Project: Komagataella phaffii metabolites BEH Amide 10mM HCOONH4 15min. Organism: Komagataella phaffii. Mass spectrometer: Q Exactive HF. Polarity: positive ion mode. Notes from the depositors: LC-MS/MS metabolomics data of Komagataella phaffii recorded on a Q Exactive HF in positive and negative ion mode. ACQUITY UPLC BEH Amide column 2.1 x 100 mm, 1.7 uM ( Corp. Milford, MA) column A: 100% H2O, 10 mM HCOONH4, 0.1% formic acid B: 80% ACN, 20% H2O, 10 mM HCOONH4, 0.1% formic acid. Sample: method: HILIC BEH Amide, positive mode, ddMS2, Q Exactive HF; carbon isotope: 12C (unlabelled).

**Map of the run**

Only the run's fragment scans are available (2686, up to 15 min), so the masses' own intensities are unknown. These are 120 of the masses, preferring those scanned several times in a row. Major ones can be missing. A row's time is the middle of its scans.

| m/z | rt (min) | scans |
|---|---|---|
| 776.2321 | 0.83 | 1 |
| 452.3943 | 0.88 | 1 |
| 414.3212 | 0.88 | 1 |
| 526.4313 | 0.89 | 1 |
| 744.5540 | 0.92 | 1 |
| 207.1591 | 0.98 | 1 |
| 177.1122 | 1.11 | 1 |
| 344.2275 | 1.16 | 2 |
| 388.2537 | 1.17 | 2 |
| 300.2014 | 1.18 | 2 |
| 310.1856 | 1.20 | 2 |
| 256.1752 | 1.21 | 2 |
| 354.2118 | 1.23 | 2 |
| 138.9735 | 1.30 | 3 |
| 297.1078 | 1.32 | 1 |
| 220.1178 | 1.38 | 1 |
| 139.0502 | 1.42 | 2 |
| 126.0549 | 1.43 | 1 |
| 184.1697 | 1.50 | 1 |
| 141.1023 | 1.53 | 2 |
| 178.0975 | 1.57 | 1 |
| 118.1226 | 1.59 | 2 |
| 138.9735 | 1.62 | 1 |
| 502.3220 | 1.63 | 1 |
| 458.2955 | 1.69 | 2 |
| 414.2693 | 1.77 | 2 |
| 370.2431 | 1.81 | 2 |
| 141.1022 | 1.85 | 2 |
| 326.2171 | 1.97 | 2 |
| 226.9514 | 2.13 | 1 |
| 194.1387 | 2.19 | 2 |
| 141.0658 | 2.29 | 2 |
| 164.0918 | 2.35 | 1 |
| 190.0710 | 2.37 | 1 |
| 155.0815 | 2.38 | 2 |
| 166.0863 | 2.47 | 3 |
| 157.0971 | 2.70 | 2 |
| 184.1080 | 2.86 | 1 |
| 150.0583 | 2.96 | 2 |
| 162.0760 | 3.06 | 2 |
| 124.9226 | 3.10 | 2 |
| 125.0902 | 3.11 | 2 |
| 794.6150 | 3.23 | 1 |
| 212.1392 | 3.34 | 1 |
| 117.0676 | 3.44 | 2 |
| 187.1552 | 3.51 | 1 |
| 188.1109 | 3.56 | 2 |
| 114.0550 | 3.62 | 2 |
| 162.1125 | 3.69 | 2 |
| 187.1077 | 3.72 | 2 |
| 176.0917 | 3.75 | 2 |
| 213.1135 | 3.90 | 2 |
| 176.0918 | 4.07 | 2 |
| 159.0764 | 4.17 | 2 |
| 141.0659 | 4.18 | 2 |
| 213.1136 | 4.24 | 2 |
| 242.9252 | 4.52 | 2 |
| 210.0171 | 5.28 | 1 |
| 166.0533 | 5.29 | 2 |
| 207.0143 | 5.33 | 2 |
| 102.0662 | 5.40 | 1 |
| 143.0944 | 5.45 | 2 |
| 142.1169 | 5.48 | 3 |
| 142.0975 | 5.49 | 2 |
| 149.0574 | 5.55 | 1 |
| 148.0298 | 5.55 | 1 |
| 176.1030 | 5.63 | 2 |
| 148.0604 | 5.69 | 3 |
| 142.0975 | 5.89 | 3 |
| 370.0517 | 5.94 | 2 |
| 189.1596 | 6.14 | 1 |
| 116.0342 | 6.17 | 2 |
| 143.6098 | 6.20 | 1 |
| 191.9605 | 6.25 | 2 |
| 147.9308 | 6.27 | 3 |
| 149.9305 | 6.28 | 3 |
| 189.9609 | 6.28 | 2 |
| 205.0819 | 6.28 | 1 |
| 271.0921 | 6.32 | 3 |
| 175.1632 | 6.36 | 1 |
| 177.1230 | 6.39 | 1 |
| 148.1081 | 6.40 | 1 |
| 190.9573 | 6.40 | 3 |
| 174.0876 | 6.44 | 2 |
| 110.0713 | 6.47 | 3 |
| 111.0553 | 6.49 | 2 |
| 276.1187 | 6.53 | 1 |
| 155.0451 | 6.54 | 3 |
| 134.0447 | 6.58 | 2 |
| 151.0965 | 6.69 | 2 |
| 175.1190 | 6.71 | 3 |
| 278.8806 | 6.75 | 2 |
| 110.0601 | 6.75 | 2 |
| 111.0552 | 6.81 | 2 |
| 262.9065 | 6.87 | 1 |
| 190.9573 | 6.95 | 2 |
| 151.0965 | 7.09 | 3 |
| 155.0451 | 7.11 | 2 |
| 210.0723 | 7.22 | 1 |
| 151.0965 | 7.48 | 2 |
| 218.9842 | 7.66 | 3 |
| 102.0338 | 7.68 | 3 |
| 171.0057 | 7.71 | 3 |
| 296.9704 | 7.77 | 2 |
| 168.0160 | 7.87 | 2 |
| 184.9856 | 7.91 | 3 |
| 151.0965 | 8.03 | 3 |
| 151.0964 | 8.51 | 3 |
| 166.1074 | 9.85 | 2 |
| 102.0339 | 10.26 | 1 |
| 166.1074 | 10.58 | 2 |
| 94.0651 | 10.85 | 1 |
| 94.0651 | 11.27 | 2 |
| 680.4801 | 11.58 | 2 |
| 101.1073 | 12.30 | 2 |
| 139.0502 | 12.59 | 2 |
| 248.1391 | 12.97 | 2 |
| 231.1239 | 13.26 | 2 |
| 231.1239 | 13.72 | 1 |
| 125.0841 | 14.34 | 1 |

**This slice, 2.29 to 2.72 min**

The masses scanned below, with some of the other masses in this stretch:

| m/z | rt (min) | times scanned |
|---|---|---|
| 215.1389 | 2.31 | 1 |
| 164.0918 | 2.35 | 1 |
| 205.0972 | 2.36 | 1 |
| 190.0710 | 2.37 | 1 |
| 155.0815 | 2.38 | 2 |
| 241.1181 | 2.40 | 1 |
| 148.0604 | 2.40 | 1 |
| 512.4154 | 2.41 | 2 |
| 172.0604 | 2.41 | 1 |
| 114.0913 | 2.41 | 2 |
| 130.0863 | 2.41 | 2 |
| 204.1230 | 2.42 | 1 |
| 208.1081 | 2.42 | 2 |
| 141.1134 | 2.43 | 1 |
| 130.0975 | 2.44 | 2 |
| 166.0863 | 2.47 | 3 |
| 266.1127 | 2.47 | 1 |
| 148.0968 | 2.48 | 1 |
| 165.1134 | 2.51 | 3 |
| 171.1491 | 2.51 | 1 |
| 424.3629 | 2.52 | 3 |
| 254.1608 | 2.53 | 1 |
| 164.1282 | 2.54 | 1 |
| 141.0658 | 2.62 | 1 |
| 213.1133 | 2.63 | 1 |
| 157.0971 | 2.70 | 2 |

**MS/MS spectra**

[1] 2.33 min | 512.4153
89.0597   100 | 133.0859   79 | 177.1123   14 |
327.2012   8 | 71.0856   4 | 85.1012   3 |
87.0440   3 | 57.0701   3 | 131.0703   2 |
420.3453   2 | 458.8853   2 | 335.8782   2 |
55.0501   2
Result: Ion C26H58NO8+, likely [M+NH4]+ of C26H54O8; structure open. Class: Organooxygen compounds.
Fragment ions:
- m/z 71.0856 C5H11+
- m/z 89.0597 C4H9O2+
- m/z 133.0859 C6H13O3+
- m/z 177.1123 C8H17O4+
- m/z 327.2012 C14H31O8+ (loss of C12H27N)

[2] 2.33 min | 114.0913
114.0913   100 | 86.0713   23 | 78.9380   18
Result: Composition C6H12NO+; not identified further. This scan alone may not settle the call.

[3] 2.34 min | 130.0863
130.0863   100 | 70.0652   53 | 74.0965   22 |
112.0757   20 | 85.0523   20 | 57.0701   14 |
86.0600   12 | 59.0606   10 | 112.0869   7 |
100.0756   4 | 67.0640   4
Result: Composition C6H12NO2+; not identified further.
Fragment ions:
- m/z 57.0701 C4H9+ (loss of C2H3NO2)
- m/z 70.0652 C4H8N+ (loss of C2H4O2)
- m/z 74.0965 C4H12N+ (loss of C2O2)
- m/z 86.0600 C4H8NO+ (loss of C2H4O)
- m/z 100.0756 C5H10NO+ (loss of CH2O)
- m/z 112.0757 C6H10NO+ (loss of H2O)
- m/z 130.0863 precursor

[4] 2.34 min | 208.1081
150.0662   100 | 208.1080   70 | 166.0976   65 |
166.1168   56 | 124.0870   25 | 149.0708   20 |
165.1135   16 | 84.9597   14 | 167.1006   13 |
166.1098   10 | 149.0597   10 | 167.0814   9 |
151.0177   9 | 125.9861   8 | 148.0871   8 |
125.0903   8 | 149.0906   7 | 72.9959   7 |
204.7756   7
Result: Ion C10H14N3O2+, likely [M+H]+ of C10H13N3O2; structure open.
Ranked candidates for C10H13N3O2 [M+H]+:
- N-(3,4-diaminophenyl)-3-oxobutanamide, CC(=O)CC(=O)Nc1ccc(N)c(N)c1 (0.09)
- N-(3-acetamido-5-aminophenyl)acetamide, CC(=O)Nc1cc(N)cc(NC(C)=O)c1 (0.05)
- none of these (0.86)
Fragment ions:
- m/z 124.0870 C6H10N3+ (loss of C4H4O2)
- m/z 148.0871 C8H10N3+ (loss of C2H4O2)
- m/z 149.0597 C9H9O2+ (loss of CH5N3)
- m/z 149.0708 C8H9N2O+ (loss of C2H5NO)
- m/z 150.0662 C7H8N3O+ (loss of C3H6O)
- m/z 166.0976 C8H12N3O+ (loss of C2H2O)
- m/z 167.0814 C8H11N2O2+ (loss of C2H3N)
- m/z 208.1080 precursor

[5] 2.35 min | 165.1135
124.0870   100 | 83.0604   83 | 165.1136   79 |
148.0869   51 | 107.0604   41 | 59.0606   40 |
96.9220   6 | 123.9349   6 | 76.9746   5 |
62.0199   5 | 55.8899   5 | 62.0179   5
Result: Composition C8H13N4+; not identified further.
Fragment ions:
- m/z 59.0606 C2H7N2+ (loss of C6H6N2)
- m/z 83.0604 C4H7N2+ (loss of C4H6N2)
- m/z 107.0604 C6H7N2+ (loss of C2H6N2)
- m/z 124.0870 C6H10N3+ (loss of C2H3N)
- m/z 148.0869 C8H10N3+ (loss of NH3)
- m/z 165.1136 precursor

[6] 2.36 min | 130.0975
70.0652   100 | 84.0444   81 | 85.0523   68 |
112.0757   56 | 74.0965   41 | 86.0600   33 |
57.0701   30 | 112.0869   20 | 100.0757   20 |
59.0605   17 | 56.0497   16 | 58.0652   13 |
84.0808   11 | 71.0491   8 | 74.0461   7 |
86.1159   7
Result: Composition C5H12N3O+; not identified further.
Fragment ions:
- m/z 56.0497 C3H6N+ (loss of C2H6N2O)
- m/z 57.0701 C4H9+ (loss of CH3N3O)
- m/z 58.0652 C3H8N+ (loss of C2H4N2O)
- m/z 59.0605 C2H7N2+ (loss of C3H5NO)
- m/z 70.0652 C4H8N+ (loss of CH4N2O)
- m/z 71.0491 C4H7O+ (loss of CH5N3)
- m/z 74.0965 C4H12N+ (loss of CN2O)
- m/z 84.0444 C4H6NO+ (loss of CH6N2)
- m/z 86.0600 C4H8NO+ (loss of CH4N2)
- m/z 112.0869 C5H10N3+ (loss of H2O)

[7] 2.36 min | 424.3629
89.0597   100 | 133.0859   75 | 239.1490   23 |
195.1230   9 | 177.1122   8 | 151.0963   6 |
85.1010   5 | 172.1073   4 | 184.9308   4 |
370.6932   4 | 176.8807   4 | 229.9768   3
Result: Laureth-5, CCCCCCCCCCCCOCCOCCOCCOCCOCCO or a close isomer (C22H46O6, [M+NH4]+). Class: Organooxygen compounds.
Ranked candidates for C22H46O6 [M+NH4]+:
- Laureth-5, CCCCCCCCCCCCOCCOCCOCCOCCOCCO (0.40)
- none of these (0.60)
Fragment ions:
- m/z 85.1010 C6H13+
- m/z 151.0963 C6H15O4+
- m/z 195.1230 C8H19O5+
- m/z 239.1490 C10H23O6+ (loss of C12H27N)

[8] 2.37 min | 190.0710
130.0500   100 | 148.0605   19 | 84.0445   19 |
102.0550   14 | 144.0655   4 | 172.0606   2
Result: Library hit: N-acetyl-dl-glutamic acid; C7H11NO5; [M+H]+; N(=C(C)O)C(CCC(=O)O)C(=O)O.
Fragment ions:
- m/z 84.0445 C4H6NO+ (loss of C3H6O4)
- m/z 102.0550 C4H8NO2+ (loss of C3H4O3)
- m/z 130.0500 C5H8NO3+ (*CC(N=C(C)O)C(=O)O)
- m/z 144.0655 C6H10NO3+ (loss of CH2O2)
- m/z 148.0605 C5H10NO4+ (loss of C2H2O)
- m/z 172.0606 C7H10NO4+ (loss of H2O)

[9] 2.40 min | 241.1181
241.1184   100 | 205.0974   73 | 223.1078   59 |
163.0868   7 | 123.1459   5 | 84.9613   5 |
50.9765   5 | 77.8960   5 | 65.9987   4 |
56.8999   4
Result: Ion C11H17N2O4+, likely [M+H]+ of C11H16N2O4; structure open.
Ranked candidates for C11H16N2O4 [M+H]+:
- 3-[3,6-bis(2-hydroxyethyl)pyrazin-2-yl]propanoic acid, O=C(O)CCc1nc(CCO)cnc1CCO (0.11)
- none of these (0.89)
Fragment ions:
- m/z 163.0868 C9H11N2O+ (loss of C2H6O3)
- m/z 205.0974 C11H13N2O2+ (loss of 2 H2O)
- m/z 223.1078 C11H15N2O3+ (loss of H2O)
- m/z 241.1184 precursor

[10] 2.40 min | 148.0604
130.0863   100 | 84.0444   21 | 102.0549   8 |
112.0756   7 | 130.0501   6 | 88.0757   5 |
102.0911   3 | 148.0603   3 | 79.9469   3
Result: Composition C5H10NO4+; not identified further. May be an in-source fragment. Some main peaks are unassigned, so the spectrum may be mixed.

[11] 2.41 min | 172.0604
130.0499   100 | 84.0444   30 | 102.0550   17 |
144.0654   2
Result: Comes out with scan 8, and the two masses fit one molecule, C7H11NO5, as [M+H]+ there and [M+H-H2O]+ here. The ion is then C7H10NO4+.
Fragment ions:
- m/z 84.0444 C4H6NO+ (loss of C3H4O3)
- m/z 102.0550 C4H8NO2+ (loss of C3H2O2)
- m/z 130.0499 C5H8NO3+ (loss of C2H2O)

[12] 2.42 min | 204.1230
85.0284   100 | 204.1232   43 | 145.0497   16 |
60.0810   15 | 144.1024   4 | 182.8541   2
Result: Composition C9H18NO4+; not identified further. Class: Carboxylic acids and derivatives.
Fragment ions:
- m/z 60.0810 C3H10N+ (loss of C6H8O4)
- m/z 85.0284 C4H5O2+ (loss of C5H13NO2)
- m/z 144.1024 C7H14NO2+ (loss of C2H4O2)
- m/z 145.0497 C6H9O4+ (loss of C3H9N)
- m/z 204.1232 precursor

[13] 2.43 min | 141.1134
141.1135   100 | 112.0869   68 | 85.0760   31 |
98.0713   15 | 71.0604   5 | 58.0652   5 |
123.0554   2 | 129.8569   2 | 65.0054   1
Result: Putatively Methenamine (C6H12N4, [M+H]+): C1N2CN3CN1CN(C2)C3. (Organoheterocyclic compounds / Triazinanes).
Fragment ions:
- m/z 58.0652 C3H8N+ (loss of C3H5N3)
- m/z 71.0604 C3H7N2+ (loss of C3H6N2)
- m/z 85.0760 C4H9N2+ (loss of C2H4N2)
- m/z 98.0713 C4H8N3+ (loss of C2H5N)
- m/z 112.0869 C5H10N3+ (loss of CH3N)
- m/z 141.1135 precursor

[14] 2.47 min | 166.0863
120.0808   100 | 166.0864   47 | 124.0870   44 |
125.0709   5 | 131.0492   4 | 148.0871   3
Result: C9H11NO2, seen as [M+H]+; assigned to Phenylalanine, NC(Cc1ccccc1)C(=O)O. Class: Carboxylic acids and derivatives.
Ranked candidates for C9H11NO2 [M+H]+:
- Phenylalanine, NC(Cc1ccccc1)C(=O)O (0.90)
- none of these (0.10)
Fragment ions:
- m/z 120.0808 C8H10N+ phenylalanine immonium
- m/z 166.0864 precursor

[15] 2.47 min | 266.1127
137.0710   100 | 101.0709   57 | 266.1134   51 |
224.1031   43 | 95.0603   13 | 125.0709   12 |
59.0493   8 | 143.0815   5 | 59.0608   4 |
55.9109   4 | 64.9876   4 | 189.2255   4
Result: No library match. Ranked ion formulas (unconfirmed): C12H16N3O4+ 0.19. Mass differences fit C2H2O to 224.1031, C5H7NO3 to 137.0710. Low-mass fragments fit 137.0710 C7H9N2O+, 125.0709 C6H9N2O+, 101.0709 C4H9N2O+, 95.0603 C5H7N2+, 59.0493 C3H7O+.

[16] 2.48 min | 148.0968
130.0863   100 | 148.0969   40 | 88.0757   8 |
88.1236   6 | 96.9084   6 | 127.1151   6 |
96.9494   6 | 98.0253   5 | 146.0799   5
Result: Composition C6H14NO3+; not identified further.
Fragment ions:
- m/z 88.0757 C4H10NO+ (loss of C2H4O2)
- m/z 130.0863 C6H12NO2+ (loss of H2O)
- m/z 148.0969 precursor

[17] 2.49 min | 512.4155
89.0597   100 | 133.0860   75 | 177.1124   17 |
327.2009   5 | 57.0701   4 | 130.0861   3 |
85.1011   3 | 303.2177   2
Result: Ion C26H58NO8+, likely [M+NH4]+ of C26H54O8; structure open. Class: Organooxygen compounds.
Ranked candidates for C26H54O8 [M+NH4]+:
- Dodecylheptaglycol, CCCCCCCCCCCCOCCOCCOCCOCCOCCOCCOCCO (0.17)
- CCCCCCCCCCC(C)OCCOCCOCCOCCOCCOCCOCCO (in silico) (0.04)
- none of these (0.79)
Fragment ions:
- m/z 89.0597 C4H9O2+
- m/z 133.0860 C6H13O3+
- m/z 177.1124 C8H17O4+
- m/z 327.2009 C14H31O8+ (loss of C12H27N)

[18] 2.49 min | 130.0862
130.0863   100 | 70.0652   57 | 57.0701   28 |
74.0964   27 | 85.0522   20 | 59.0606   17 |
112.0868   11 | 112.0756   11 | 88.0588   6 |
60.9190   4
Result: Composition C6H12NO2+; not identified further. Another ion of the same compound would help confirm this.
Fragment ions:
- m/z 57.0701 C4H9+ (loss of C2H3NO2)
- m/z 70.0652 C4H8N+ (loss of C2H4O2)
- m/z 74.0964 C4H12N+ (loss of C2O2)
- m/z 112.0756 C6H10NO+ (loss of H2O)
- m/z 130.0863 precursor

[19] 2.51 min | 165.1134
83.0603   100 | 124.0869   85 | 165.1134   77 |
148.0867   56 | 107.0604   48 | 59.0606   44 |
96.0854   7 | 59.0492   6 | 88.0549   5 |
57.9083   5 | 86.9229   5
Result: Composition C8H13N4+; not identified further.
Fragment ions:
- m/z 59.0606 C2H7N2+ (loss of C6H6N2)
- m/z 83.0603 C4H7N2+ (loss of C4H6N2)
- m/z 107.0604 C6H7N2+ (loss of C2H6N2)
- m/z 124.0869 C6H10N3+ (loss of C2H3N)
- m/z 148.0867 C8H10N3+ (loss of NH3)
- m/z 165.1134 precursor

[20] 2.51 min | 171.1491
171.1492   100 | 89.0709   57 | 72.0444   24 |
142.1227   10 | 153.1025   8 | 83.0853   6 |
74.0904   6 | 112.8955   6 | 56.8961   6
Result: [M+H]+ of C9H18N2O; a weak lead is 3-Cyclohexyl-1,1-dimethylurea, CN(C)C(=O)NC1CCCCC1 or something close to it.
Ranked candidates for C9H18N2O [M+H]+:
- 3-Cyclohexyl-1,1-dimethylurea, CN(C)C(=O)NC1CCCCC1 (0.32)
- none of these (0.68)
Fragment ions:
- m/z 72.0444 C3H6NO+ (loss of C6H13N)
- m/z 83.0853 C6H11+ (loss of C3H8N2O)
- m/z 89.0709 C3H9N2O+ (loss of C6H10)
- m/z 142.1227 C8H16NO+ (loss of CH3N)
- m/z 171.1492 precursor

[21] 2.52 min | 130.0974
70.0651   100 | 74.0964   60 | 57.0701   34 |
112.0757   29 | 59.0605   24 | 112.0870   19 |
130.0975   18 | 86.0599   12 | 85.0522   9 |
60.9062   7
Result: Ion C5H12N3O+, likely [M+H]+ of C5H11N3O; structure open.
Fragment ions:
- m/z 57.0701 C4H9+ (loss of CH3N3O)
- m/z 59.0605 C2H7N2+ (loss of C3H5NO)
- m/z 70.0651 C4H8N+ (loss of CH4N2O)
- m/z 74.0964 C4H12N+ (loss of CN2O)
- m/z 86.0599 C4H8NO+ (loss of CH4N2)
- m/z 112.0870 C5H10N3+ (loss of H2O)
- m/z 130.0975 precursor

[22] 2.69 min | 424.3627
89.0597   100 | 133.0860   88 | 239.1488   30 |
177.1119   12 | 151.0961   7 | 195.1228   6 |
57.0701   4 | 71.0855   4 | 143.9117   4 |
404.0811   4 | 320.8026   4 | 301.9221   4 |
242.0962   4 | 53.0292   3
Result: [M+NH4]+ of C22H46O6; probably Laureth-5, CCCCCCCCCCCCOCCOCCOCCOCCOCCO or a near isomer. Class: Organooxygen compounds.
Ranked candidates for C22H46O6 [M+NH4]+:
- Laureth-5, CCCCCCCCCCCCOCCOCCOCCOCCOCCO (0.24)
- CCCCCCCCCCC(C)OCCOCCOCCOCCOCCO (0.17)
- CCCCCCCCCC(CC)OCCOCCOCCOCCOCCO (0.09)
- CCCCCCCC(CCCC)OCCOCCOCCOCCOCCO (0.04)
- none of these (0.46)
Fragment ions:
- m/z 57.0701 C4H9+
- m/z 71.0855 C5H11+
- m/z 151.0961 C6H15O4+
- m/z 195.1228 C8H19O5+
- m/z 239.1488 C10H23O6+ (loss of C12H27N)

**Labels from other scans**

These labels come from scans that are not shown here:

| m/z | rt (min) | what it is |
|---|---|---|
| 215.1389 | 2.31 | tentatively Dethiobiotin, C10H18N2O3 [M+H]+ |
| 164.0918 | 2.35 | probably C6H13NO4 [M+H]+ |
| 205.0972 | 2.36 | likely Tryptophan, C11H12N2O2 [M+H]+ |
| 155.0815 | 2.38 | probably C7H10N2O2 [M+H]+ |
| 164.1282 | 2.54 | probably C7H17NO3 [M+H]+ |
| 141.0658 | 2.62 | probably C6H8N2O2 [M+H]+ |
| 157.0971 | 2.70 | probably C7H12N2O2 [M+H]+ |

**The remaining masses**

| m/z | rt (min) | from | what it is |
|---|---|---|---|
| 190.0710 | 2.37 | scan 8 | putatively N-acetyl-dl-glutamic acid, C7H11NO5 [M+H]+ |
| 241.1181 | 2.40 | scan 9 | probably C11H16N2O4 [M+H]+ |
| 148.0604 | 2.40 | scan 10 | probably C5H10NO4+ (the spectrum may be mixed) |
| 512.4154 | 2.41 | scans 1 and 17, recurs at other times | probably C26H54O8 [M+NH4]+ (perhaps background, or a peak's tail) |
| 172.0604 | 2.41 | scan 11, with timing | probably [M+H-H2O]+ of the molecule that gives 190.0710 (putatively N-acetyl-dl-glutamic acid) |
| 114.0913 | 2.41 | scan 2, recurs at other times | probably C6H12NO+ (perhaps background, or a peak's tail) |
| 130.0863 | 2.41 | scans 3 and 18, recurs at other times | C6H12NO2+ (perhaps background, or a peak's tail) |
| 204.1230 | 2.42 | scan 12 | C9H18NO4+ |
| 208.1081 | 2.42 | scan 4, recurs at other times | probably C10H13N3O2 [M+H]+ (perhaps background, or a peak's tail) |
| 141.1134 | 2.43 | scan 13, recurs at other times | putatively Methenamine, C6H12N4 [M+H]+, usually a lab contaminant (perhaps background, or a peak's tail) |
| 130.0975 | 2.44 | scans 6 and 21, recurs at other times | probably C5H11N3O [M+H]+ (perhaps background, or a peak's tail) |
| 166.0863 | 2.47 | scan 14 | Phenylalanine, C9H11NO2 [M+H]+ |
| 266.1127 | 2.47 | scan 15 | not assigned |
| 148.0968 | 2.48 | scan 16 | C6H14NO3+ |
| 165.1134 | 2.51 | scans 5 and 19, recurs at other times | C8H13N4+ (perhaps background, or a peak's tail) |
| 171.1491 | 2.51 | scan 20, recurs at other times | tentatively 3-Cyclohexyl-1,1-dimethylurea or an isomer, C9H18N2O [M+H]+ (perhaps background, or a peak's tail) |
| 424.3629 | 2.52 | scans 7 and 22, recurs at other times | Laureth-5 or an isomer, C22H46O6 [M+NH4]+, usually a lab contaminant (perhaps background, or a peak's tail) |
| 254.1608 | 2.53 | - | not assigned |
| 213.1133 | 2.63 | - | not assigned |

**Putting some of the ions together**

- At 2.37 min, 2 masses probably come from one molecule, putatively N-acetyl-dl-glutamic acid (C7H11NO5): 190.0710 [M+H]+ and 172.0604 [M+H-H2O]+.